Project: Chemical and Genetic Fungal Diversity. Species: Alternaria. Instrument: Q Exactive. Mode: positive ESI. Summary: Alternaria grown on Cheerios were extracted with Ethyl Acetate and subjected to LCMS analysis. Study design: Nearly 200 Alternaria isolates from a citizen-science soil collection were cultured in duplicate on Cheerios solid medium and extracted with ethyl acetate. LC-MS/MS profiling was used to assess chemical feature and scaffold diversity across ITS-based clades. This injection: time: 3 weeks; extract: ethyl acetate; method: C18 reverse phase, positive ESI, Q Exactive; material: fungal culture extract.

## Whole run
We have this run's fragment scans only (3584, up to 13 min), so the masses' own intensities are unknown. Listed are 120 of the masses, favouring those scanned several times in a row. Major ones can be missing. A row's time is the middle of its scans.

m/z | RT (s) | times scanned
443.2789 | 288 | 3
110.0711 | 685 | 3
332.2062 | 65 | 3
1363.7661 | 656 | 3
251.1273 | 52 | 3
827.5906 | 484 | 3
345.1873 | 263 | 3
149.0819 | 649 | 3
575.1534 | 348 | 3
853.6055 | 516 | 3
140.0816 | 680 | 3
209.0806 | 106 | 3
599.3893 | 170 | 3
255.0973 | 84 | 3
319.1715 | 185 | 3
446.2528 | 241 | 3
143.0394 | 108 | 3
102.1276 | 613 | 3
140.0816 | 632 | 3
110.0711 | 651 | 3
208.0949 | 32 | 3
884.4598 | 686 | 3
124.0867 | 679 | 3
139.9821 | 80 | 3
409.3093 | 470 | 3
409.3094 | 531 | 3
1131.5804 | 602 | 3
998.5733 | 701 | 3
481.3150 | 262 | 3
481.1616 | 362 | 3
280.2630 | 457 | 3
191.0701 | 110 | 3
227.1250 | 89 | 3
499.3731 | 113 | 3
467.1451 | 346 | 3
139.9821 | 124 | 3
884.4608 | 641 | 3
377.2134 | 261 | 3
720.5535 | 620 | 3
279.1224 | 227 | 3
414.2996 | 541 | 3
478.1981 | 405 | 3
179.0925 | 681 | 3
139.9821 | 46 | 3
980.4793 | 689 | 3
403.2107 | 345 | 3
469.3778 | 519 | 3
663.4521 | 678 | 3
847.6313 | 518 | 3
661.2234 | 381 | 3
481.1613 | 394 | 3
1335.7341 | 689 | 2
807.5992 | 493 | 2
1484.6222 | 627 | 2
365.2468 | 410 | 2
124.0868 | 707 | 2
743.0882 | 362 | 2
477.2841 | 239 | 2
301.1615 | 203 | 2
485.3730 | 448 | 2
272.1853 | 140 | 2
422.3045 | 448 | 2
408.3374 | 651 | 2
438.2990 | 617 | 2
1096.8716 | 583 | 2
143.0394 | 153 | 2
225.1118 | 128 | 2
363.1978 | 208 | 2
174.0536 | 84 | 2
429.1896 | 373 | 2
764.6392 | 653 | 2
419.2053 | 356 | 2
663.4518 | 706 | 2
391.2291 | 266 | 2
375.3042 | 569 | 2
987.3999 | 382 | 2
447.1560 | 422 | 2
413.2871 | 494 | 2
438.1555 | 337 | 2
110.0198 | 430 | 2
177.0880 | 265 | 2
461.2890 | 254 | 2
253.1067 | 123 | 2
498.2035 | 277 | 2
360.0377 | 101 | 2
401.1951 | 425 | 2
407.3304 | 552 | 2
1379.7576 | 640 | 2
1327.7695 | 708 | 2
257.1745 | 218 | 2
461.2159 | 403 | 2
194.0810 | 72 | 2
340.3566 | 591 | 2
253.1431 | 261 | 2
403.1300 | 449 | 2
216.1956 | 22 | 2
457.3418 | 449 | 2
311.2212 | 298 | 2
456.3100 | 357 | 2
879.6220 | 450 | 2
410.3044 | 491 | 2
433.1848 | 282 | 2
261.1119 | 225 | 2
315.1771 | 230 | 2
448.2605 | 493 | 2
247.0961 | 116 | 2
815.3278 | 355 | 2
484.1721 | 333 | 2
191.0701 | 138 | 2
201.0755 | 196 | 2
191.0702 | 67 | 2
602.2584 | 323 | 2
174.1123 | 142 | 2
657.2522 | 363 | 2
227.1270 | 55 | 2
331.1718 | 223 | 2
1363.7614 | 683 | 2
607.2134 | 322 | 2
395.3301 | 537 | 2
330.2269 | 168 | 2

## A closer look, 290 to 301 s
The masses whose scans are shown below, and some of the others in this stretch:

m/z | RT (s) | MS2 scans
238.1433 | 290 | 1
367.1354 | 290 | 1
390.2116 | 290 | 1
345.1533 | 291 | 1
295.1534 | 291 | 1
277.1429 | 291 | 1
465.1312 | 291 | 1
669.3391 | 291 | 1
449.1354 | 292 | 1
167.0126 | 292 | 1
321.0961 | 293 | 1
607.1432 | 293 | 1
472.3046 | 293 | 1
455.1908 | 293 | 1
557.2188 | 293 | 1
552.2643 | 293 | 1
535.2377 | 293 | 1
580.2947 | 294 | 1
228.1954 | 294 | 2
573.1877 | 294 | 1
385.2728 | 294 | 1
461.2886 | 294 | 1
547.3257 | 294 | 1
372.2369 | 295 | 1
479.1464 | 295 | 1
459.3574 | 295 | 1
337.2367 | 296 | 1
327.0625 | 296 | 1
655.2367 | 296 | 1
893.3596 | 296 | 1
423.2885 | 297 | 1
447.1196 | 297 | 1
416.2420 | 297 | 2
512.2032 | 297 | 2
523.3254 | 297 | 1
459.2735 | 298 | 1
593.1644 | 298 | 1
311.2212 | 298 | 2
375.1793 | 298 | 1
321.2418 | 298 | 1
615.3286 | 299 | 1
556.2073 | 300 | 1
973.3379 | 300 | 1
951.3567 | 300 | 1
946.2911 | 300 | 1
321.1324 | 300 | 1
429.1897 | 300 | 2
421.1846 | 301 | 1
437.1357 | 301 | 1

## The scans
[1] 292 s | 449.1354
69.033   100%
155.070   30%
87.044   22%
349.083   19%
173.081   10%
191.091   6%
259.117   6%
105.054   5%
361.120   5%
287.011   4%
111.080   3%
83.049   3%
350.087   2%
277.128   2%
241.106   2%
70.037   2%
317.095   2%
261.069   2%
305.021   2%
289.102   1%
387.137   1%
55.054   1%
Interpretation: By mass alone: 155.070 C8H11O3+, 105.054 C4H9O3+, 87.044 C4H7O2+, 69.033 C4H5O+. Candidate ion formulas, none certain: C23H26ClO7+ 0.15.

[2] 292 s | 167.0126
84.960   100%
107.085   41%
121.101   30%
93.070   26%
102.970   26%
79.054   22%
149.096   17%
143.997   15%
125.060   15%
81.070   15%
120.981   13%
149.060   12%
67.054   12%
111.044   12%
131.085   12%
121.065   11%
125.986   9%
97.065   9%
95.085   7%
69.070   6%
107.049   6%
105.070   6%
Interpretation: Likely inorganic or metal-containing ion. A better scan would help confirm this. Confidence 0.78.

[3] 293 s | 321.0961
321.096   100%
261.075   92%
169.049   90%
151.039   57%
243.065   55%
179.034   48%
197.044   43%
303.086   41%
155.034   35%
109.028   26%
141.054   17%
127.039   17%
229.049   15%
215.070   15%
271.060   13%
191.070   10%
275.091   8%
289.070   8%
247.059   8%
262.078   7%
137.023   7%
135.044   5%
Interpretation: The ion is C16H17O7+. Confidence 1.00. Class: Benzopyrans.
Fragment ions: m/z 109.028 C6H5O2+; m/z 127.039 C6H7O3+; m/z 135.044 C8H7O2+; m/z 137.023 C7H5O3+; m/z 141.054 C7H9O3+; m/z 151.039 C8H7O3+; m/z 155.034 C7H7O4+; m/z 169.049 C8H9O4+; m/z 179.034 C9H7O4+; m/z 191.070 C11H11O3+; m/z 197.044 C9H9O5+; m/z 215.070 C13H11O3+; m/z 229.049 C13H9O4+ (C3H8O3 lost); m/z 243.065 C14H11O4+ (C2H6O3 lost); m/z 247.059 C13H11O5+ (C3H6O2 lost); m/z 261.075 C14H13O5+ (C2H4O2 lost); m/z 271.060 C15H11O5+; m/z 275.091 C15H15O5+ (CH2O2 lost); m/z 289.070 C15H13O6+ (CH4O lost); m/z 303.086 C16H15O6+ (H2O lost); m/z 321.096 precursor

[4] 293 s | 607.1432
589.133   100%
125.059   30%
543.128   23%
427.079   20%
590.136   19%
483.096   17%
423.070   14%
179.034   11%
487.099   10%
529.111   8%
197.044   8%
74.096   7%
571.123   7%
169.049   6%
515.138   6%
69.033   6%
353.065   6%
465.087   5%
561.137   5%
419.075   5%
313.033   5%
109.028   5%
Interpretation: C31H27O13+; most likely C31H26O13 as [M+H]+. No structure assigned. Confidence 0.99.
Fragment ions: m/z 69.033 C4H5O+; m/z 109.028 C6H5O2+; m/z 125.059 C7H9O2+; m/z 169.049 C8H9O4+; m/z 179.034 C9H7O4+; m/z 197.044 C9H9O5+; m/z 313.033 C16H9O7+; m/z 353.065 C19H13O7+; m/z 419.075 C23H15O8+; m/z 423.070 C22H15O9+; m/z 427.079 C25H15O7+; m/z 529.111 C29H21O10+ (C2H6O3 lost); m/z 543.128 C30H23O10+ (CH2O2 + H2O lost); m/z 561.137 C30H25O11+ (CH2O2 lost); m/z 571.123 C31H23O11+ (2 H2O lost); m/z 589.133 C31H25O12+ (H2O lost)

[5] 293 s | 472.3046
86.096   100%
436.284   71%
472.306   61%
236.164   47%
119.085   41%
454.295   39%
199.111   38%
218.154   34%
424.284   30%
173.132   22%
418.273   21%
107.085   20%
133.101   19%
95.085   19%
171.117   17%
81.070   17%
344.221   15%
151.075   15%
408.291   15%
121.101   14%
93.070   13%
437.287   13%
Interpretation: The ion is C28H42NO5+. Confidence 0.99.
Fragment ions: m/z 81.070 C6H9+; m/z 86.096 C5H12N+; m/z 93.070 C7H9+; m/z 95.085 C7H11+; m/z 107.085 C8H11+; m/z 119.085 C9H11+; m/z 121.101 C9H13+; m/z 133.101 C10H13+; m/z 151.075 C9H11O2+; m/z 171.117 C13H15+; m/z 173.132 C13H17+; m/z 199.111 C14H15O+; m/z 218.154 C14H20NO+; m/z 236.164 C14H22NO2+; m/z 344.221 C21H30NO3+; m/z 418.273 C28H36NO2+ (3 H2O lost); m/z 424.284 C27H38NO3+ (CH4O2 lost); m/z 436.284 C28H38NO3+ (2 H2O lost); m/z 454.295 C28H40NO4+ (H2O lost); m/z 472.306 precursor

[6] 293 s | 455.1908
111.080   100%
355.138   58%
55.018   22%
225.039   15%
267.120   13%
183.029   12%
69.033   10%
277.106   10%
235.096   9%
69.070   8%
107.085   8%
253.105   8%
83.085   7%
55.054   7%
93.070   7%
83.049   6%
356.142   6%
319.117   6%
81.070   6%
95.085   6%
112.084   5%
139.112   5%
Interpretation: Ion formula probably C22H31O10+. Confidence 0.62.
Fragment ions: m/z 55.018 C3H3O+; m/z 55.054 C4H7+; m/z 69.033 C4H5O+; m/z 69.070 C5H9+; m/z 81.070 C6H9+; m/z 83.049 C5H7O+; m/z 83.085 C6H11+; m/z 93.070 C7H9+; m/z 95.085 C7H11+; m/z 107.085 C8H11+; m/z 111.080 C7H11O+; m/z 139.112 C9H15O+; m/z 183.029 C8H7O5+; m/z 225.039 C10H9O6+; m/z 235.096 C13H15O4+; m/z 277.106 C15H17O5+; m/z 319.117 C17H19O6+; m/z 355.138 C17H23O8+

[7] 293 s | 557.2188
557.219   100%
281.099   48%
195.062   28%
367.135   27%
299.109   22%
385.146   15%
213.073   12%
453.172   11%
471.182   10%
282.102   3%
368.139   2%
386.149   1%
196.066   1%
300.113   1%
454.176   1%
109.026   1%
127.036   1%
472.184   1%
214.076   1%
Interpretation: Likely CC(O)CC(=O)OC(C)CC(=O)OC(C)CC(=O)OC(C)CC(=O)OC(C)CC(=O)OC(C)CC(=O)O (C24H38O13, [M+Na]+). Confidence 0.79. Class: Carboxylic acids and derivatives.
Fragment ions: m/z 195.062 C8H12NaO4+; m/z 213.073 C8H14NaO5+; m/z 281.099 C12H18NaO6+; m/z 299.109 C12H20NaO7+; m/z 367.135 C16H24NaO8+; m/z 385.146 C16H26NaO9+; m/z 453.172 C20H30NaO10+; m/z 471.182 C20H32NaO11+ (C4H6O2 lost); m/z 557.219 precursor
Possible structures for C24H38O13 [M+Na]+ (probability): CC(O)CC(=O)OC(C)CC(=O)OC(C)CC(=O)OC(C)CC(=O)OC(C)CC(=O)OC(C)CC(=O)O (0.79); something else (0.21)

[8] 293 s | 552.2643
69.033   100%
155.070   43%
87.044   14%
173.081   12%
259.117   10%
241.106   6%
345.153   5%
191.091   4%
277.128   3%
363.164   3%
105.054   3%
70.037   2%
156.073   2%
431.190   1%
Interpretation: Comes out with scan 7, and together they fit one molecule, C24H38O13, as [M+Na]+ there and [M+NH4]+ here. Likely CC(O)CC(=O)OC(C)CC(=O)OC(C)CC(=O)OC(C)CC(=O)OC(C)CC(=O)OC(C)CC(=O)O (C24H38O13, [M+NH4]+). Confidence 0.79.
Fragment ions: m/z 69.033 C4H5O+; m/z 87.044 C4H7O2+; m/z 155.070 C8H11O3+; m/z 173.081 C8H13O4+; m/z 191.091 C8H15O5+; m/z 241.106 C12H17O5+; m/z 259.117 C12H19O6+; m/z 345.153 C16H25O8+
Possible structures for C24H38O13 [M+NH4]+ (probability): CC(O)CC(=O)OC(C)CC(=O)OC(C)CC(=O)OC(C)CC(=O)OC(C)CC(=O)OC(C)CC(=O)O (0.79); something else (0.21)

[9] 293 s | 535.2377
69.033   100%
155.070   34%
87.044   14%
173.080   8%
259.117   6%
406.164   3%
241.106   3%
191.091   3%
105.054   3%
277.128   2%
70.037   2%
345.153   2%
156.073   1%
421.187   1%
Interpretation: Elutes with scan 7, and together they fit one molecule, C24H38O13, as [M+Na]+ there and [M+H]+ here. That would make the ion C24H39O13+.
Fragment ions: m/z 69.033 C4H5O+; m/z 87.044 C4H7O2+; m/z 155.070 C8H11O3+; m/z 173.080 C8H13O4+; m/z 259.117 C12H19O6+

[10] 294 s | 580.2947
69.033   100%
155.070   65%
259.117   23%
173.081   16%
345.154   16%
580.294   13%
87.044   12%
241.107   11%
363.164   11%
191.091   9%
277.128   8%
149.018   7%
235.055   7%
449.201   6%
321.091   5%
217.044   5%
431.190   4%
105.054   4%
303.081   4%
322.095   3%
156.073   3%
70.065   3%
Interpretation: C26H46NO13+; most likely C26H42O13 as [M+NH4]+. No structure assigned. Confidence 0.90.
Fragment ions: m/z 69.033 C4H5O+; m/z 87.044 C4H7O2+; m/z 155.070 C8H11O3+; m/z 173.081 C8H13O4+; m/z 191.091 C8H15O5+; m/z 241.107 C12H17O5+; m/z 259.117 C12H19O6+; m/z 277.128 C12H21O7+; m/z 345.154 C16H25O8+; m/z 363.164 C16H27O9+; m/z 431.190 C20H31O10+; m/z 449.201 C20H33O11+; m/z 580.294 precursor
Possible structures for C26H42O13 [M+NH4]+ (probability): CCOC(=O)CC(C)OC(=O)CC(C)OC(=O)CC(C)OC(=O)CC(C)OC(=O)CC(C)OC(=O)CC(C)O (in silico) (0.22); something else (0.78)

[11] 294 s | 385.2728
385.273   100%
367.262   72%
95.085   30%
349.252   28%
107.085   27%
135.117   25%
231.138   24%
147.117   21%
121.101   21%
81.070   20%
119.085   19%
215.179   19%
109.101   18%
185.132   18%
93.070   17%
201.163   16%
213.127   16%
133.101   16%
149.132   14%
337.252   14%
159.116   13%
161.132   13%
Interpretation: The ion is C25H37O3+. Confidence 1.00.
Fragment ions: m/z 81.070 C6H9+; m/z 93.070 C7H9+; m/z 95.085 C7H11+; m/z 107.085 C8H11+; m/z 109.101 C8H13+; m/z 119.085 C9H11+; m/z 121.101 C9H13+; m/z 133.101 C10H13+; m/z 135.117 C10H15+; m/z 147.117 C11H15+; m/z 149.132 C11H17+; m/z 159.116 C12H15+; m/z 161.132 C12H17+; m/z 185.132 C14H17+; m/z 201.163 C15H21+; m/z 213.127 C15H17O+; m/z 215.179 C16H23+; m/z 231.138 C15H19O2+; m/z 337.252 C24H33O+ (CH4O2 lost); m/z 349.252 C25H33O+ (2 H2O lost); m/z 367.262 C25H35O2+ (H2O lost); m/z 385.273 precursor

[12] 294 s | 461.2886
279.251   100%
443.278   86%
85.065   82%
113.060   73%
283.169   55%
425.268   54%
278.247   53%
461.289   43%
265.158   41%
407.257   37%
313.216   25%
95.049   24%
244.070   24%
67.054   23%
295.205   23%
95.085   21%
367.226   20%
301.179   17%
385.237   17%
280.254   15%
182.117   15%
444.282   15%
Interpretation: C27H41O6+; most likely C27H40O6 as [M+H]+. No structure assigned. Confidence 0.72.
Fragment ions: m/z 67.054 C5H7+; m/z 85.065 C5H9O+; m/z 95.049 C6H7O+; m/z 95.085 C7H11+; m/z 113.060 C6H9O2+; m/z 283.169 C19H23O2+; m/z 295.205 C21H27O+; m/z 301.179 C19H25O3+; m/z 313.216 C21H29O2+; m/z 367.226 C24H31O3+; m/z 385.237 C24H33O4+ (C3H8O2 lost); m/z 407.257 C27H35O3+ (3 H2O lost); m/z 425.268 C27H37O4+ (2 H2O lost); m/z 443.278 C27H39O5+ (H2O lost); m/z 461.289 precursor

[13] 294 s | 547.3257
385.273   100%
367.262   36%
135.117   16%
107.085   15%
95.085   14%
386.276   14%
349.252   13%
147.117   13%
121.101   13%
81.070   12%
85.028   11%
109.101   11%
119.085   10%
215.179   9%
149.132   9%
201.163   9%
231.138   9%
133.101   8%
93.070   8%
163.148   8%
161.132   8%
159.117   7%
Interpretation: C31H47O8+; most likely C31H46O8 as [M+H]+. No structure assigned. Confidence 0.85.
Fragment ions: m/z 81.070 C6H9+; m/z 85.028 C4H5O2+; m/z 93.070 C7H9+; m/z 95.085 C7H11+; m/z 107.085 C8H11+; m/z 109.101 C8H13+; m/z 119.085 C9H11+; m/z 121.101 C9H13+; m/z 133.101 C10H13+; m/z 135.117 C10H15+; m/z 147.117 C11H15+; m/z 149.132 C11H17+; m/z 159.117 C12H15+; m/z 161.132 C12H17+; m/z 163.148 C12H19+; m/z 201.163 C15H21+; m/z 215.179 C16H23+; m/z 231.138 C15H19O2+; m/z 349.252 C25H33O+; m/z 367.262 C25H35O2+; m/z 385.273 C25H37O3+

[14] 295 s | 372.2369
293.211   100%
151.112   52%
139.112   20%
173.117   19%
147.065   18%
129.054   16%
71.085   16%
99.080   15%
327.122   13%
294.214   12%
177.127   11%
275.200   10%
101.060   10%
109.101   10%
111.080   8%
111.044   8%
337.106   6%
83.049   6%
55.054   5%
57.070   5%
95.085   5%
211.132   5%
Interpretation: Ion formula probably C19H34NO6+. This ion alone may not settle the call. Confidence 0.69.
Fragment ions: m/z 55.054 C4H7+; m/z 57.070 C4H9+; m/z 71.085 C5H11+; m/z 83.049 C5H7O+; m/z 95.085 C7H11+; m/z 99.080 C6H11O+; m/z 101.060 C5H9O2+; m/z 109.101 C8H13+; m/z 111.044 C6H7O2+; m/z 111.080 C7H11O+; m/z 129.054 C6H9O3+; m/z 139.112 C9H15O+; m/z 147.065 C6H11O4+; m/z 151.112 C10H15O+; m/z 173.117 C9H17O3+; m/z 177.127 C12H17O+; m/z 211.132 C12H19O3+; m/z 275.200 C18H27O2+; m/z 293.211 C18H29O3+ (CH5NO3 lost)

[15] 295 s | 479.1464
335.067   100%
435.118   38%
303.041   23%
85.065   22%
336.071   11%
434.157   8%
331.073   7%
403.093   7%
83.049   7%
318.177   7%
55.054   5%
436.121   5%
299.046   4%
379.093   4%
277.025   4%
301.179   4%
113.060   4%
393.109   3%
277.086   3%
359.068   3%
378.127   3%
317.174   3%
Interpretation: By mass alone: 85.065 C5H9O+, 83.049 C5H7O+, 55.054 C4H7+.

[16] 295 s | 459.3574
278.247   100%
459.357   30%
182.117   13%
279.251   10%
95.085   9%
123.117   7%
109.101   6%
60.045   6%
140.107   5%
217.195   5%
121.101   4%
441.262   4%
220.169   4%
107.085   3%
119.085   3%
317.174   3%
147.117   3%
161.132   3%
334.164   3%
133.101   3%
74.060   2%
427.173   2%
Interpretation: Ion formula probably C28H47N2O3+. Confidence 0.65.
Fragment ions: m/z 60.045 C2H6NO+; m/z 95.085 C7H11+; m/z 109.101 C8H13+; m/z 121.101 C9H13+; m/z 123.117 C9H15+; m/z 140.107 C8H14NO+; m/z 182.117 C10H16NO2+; m/z 217.195 C16H25+; m/z 278.247 C18H32NO+; m/z 459.357 precursor

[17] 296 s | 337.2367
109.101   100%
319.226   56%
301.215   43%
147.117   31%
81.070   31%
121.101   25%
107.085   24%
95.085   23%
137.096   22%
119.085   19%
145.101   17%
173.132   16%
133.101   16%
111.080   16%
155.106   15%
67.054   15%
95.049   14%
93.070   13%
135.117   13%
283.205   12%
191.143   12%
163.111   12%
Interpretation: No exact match. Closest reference: FA 18:2;O3 ([M+H-H2O]+ 311.2217), shifted by +26.0157 (+C2H2). That gives C20H33O4+. Treat the relationship as a lead only.
Fragment ions: m/z 67.054 C5H7+; m/z 81.070 C6H9+; m/z 93.070 C7H9+; m/z 95.049 C6H7O+; m/z 95.085 C7H11+; m/z 107.085 C8H11+; m/z 109.101 C8H13+; m/z 111.080 C7H11O+; m/z 119.085 C9H11+; m/z 121.101 C9H13+; m/z 133.101 C10H13+; m/z 135.117 C10H15+; m/z 137.096 C9H13O+; m/z 145.101 C11H13+; m/z 147.117 C11H15+; m/z 163.111 C11H15O+; m/z 173.132 C13H17+; m/z 191.143 C13H19O+; m/z 283.205 C20H27O+ (3 H2O lost); m/z 301.215 C20H29O2+ (2 H2O lost); m/z 319.226 C20H31O3+ (H2O lost)

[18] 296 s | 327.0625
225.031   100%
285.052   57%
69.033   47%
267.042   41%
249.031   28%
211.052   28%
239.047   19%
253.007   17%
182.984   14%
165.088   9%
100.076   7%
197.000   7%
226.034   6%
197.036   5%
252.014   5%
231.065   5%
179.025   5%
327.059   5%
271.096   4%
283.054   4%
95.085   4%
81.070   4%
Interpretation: C15H16ClO6+; most likely C15H15ClO6 as [M+H]+. No structure assigned. Confidence 0.83.
Fragment ions: m/z 69.033 C4H5O+; m/z 179.025 C10H8ClO+; m/z 182.984 C8H4ClO3+; m/z 197.000 C9H6ClO3+; m/z 197.036 C10H10ClO2+; m/z 211.052 C11H12ClO2+; m/z 225.031 C11H10ClO3+; m/z 231.065 C13H11O4+ (C2H5ClO2 lost); m/z 239.047 C12H12ClO3+ (C3H4O3 lost); m/z 249.031 C13H10ClO3+ (C2H6O3 lost); m/z 267.042 C13H12ClO4+ (C2H4O2 lost); m/z 285.052 C13H14ClO5+ (C2H2O lost); m/z 327.059 precursor

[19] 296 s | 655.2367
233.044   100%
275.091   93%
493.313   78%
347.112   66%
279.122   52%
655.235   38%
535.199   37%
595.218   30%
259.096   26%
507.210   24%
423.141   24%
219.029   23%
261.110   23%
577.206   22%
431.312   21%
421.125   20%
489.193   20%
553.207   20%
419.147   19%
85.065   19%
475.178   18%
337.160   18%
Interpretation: Ion formula probably C34H39O13+. A better scan would help confirm this. Confidence 0.80.
Fragment ions: m/z 85.065 C5H9O+; m/z 219.029 C11H7O5+; m/z 233.044 C12H9O5+; m/z 259.096 C15H15O4+; m/z 275.091 C15H15O5+; m/z 279.122 C15H19O5+; m/z 347.112 C18H19O7+; m/z 419.147 C25H23O6+; m/z 553.207 C30H33O10+; m/z 577.206 C32H33O10+ (C2H6O3 lost); m/z 595.218 C32H35O11+ (C2H4O2 lost); m/z 655.235 precursor

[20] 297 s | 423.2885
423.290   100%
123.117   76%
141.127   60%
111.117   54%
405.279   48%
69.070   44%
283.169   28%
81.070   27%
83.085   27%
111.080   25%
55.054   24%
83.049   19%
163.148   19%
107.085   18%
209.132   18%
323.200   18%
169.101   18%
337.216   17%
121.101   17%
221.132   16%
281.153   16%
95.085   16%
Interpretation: The ion is C28H39O3+. Confidence 0.97.
Fragment ions: m/z 55.054 C4H7+; m/z 69.070 C5H9+; m/z 81.070 C6H9+; m/z 83.049 C5H7O+; m/z 83.085 C6H11+; m/z 95.085 C7H11+; m/z 107.085 C8H11+; m/z 111.080 C7H11O+; m/z 111.117 C8H15+; m/z 121.101 C9H13+; m/z 123.117 C9H15+; m/z 141.127 C9H17O+; m/z 163.148 C12H19+; m/z 169.101 C13H13+; m/z 209.132 C16H17+; m/z 221.132 C17H17+; m/z 281.153 C19H21O2+; m/z 283.169 C19H23O2+; m/z 323.200 C22H27O2+; m/z 337.216 C23H29O2+ (C5H10O lost); m/z 405.279 C28H37O2+ (H2O lost); m/z 423.290 precursor

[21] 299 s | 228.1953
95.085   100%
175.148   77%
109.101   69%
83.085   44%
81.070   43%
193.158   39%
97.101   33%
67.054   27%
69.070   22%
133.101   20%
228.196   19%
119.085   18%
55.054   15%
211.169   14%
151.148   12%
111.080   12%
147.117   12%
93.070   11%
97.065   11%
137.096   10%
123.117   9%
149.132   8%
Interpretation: The ion is C13H26NO2+. Confidence 1.00.
Fragment ions: m/z 55.054 C4H7+; m/z 67.054 C5H7+; m/z 69.070 C5H9+; m/z 81.070 C6H9+; m/z 83.085 C6H11+; m/z 93.070 C7H9+; m/z 95.085 C7H11+; m/z 97.065 C6H9O+; m/z 97.101 C7H13+; m/z 109.101 C8H13+; m/z 111.080 C7H11O+; m/z 119.085 C9H11+; m/z 123.117 C9H15+; m/z 133.101 C10H13+; m/z 147.117 C11H15+; m/z 149.132 C11H17+; m/z 151.148 C11H19+ (C2H7NO2 lost); m/z 175.148 C13H19+ (2 H2O + NH3 lost); m/z 193.158 C13H21O+ (H2O + NH3 lost); m/z 211.169 C13H23O2+ (NH3 lost); m/z 228.196 precursor

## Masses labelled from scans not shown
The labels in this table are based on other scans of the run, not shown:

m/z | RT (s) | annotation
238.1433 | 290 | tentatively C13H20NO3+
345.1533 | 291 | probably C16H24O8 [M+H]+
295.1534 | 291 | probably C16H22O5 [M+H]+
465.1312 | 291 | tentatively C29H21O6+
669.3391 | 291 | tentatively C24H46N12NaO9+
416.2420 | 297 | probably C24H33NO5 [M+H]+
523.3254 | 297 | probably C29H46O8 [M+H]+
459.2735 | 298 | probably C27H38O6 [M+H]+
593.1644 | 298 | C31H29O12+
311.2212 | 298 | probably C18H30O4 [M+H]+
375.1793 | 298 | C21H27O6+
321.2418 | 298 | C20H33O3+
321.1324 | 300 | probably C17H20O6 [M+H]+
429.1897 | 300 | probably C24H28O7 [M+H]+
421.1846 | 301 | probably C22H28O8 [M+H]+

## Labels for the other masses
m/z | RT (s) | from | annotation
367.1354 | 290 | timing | probably [M+Na]+ of the molecule that gives 345.1533 (C16H24O8)
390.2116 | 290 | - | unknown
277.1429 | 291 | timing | probably [M+H-H2O]+ of the molecule that gives 295.1534 (C16H22O5)
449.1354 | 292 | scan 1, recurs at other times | unknown (perhaps background, or a peak's tail)
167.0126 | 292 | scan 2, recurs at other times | probably an inorganic or metal-containing ion (perhaps background, or a peak's tail)
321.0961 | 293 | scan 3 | C16H17O7+
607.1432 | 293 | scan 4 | probably C31H26O13 [M+H]+
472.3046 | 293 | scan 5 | C28H42NO5+
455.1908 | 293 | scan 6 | tentatively C22H31O10+
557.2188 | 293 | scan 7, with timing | probably [M+Na]+ of the molecule that gives 552.2643 (C24H38O13), usually a lab contaminant
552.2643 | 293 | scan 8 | likely CC(O)CC(=O)OC(C)CC(=O)OC(C)CC(=O)OC(C)CC(=O)OC(C)CC(=O)OC(C)CC(=O)O, C24H38O13 [M+NH4]+, usually a lab contaminant
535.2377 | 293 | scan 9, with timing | probably [M+H]+ of the molecule that gives 552.2643 (C24H38O13), usually a lab contaminant
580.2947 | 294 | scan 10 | probably C26H42O13 [M+NH4]+
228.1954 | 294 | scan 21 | C13H26NO2+
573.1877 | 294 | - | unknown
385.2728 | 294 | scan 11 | C25H37O3+
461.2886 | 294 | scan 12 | probably C27H40O6 [M+H]+
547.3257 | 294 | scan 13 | probably C31H46O8 [M+H]+
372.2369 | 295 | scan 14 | tentatively C19H34NO6+
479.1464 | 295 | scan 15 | unknown
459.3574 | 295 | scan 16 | tentatively C28H47N2O3+
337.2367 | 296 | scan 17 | C20H33O4+
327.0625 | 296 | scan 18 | probably C15H15ClO6 [M+H]+
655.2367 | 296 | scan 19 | tentatively C34H39O13+
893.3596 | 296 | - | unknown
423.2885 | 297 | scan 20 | C28H39O3+
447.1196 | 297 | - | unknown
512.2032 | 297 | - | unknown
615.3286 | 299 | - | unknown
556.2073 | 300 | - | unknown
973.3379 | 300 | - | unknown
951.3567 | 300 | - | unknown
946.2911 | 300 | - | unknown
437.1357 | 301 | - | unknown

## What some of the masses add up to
- At 291 s, 2 masses probably come from one molecule, C16H24O8: 345.1533 [M+H]+ and 367.1354 [M+Na]+.
- At 291 s, 2 masses probably come from one molecule, C16H22O5: 295.1534 [M+H]+ and 277.1429 [M+H-H2O]+.
- At 293 s, 3 masses probably come from one molecule, likely CC(O)CC(=O)OC(C)CC(=O)OC(C)CC(=O)OC(C)CC(=O)OC(C)CC(=O)OC(C)CC(=O)O (C24H38O13), usually a lab contaminant: 552.2643 [M+NH4]+, 535.2377 [M+H]+ and 557.2188 [M+Na]+.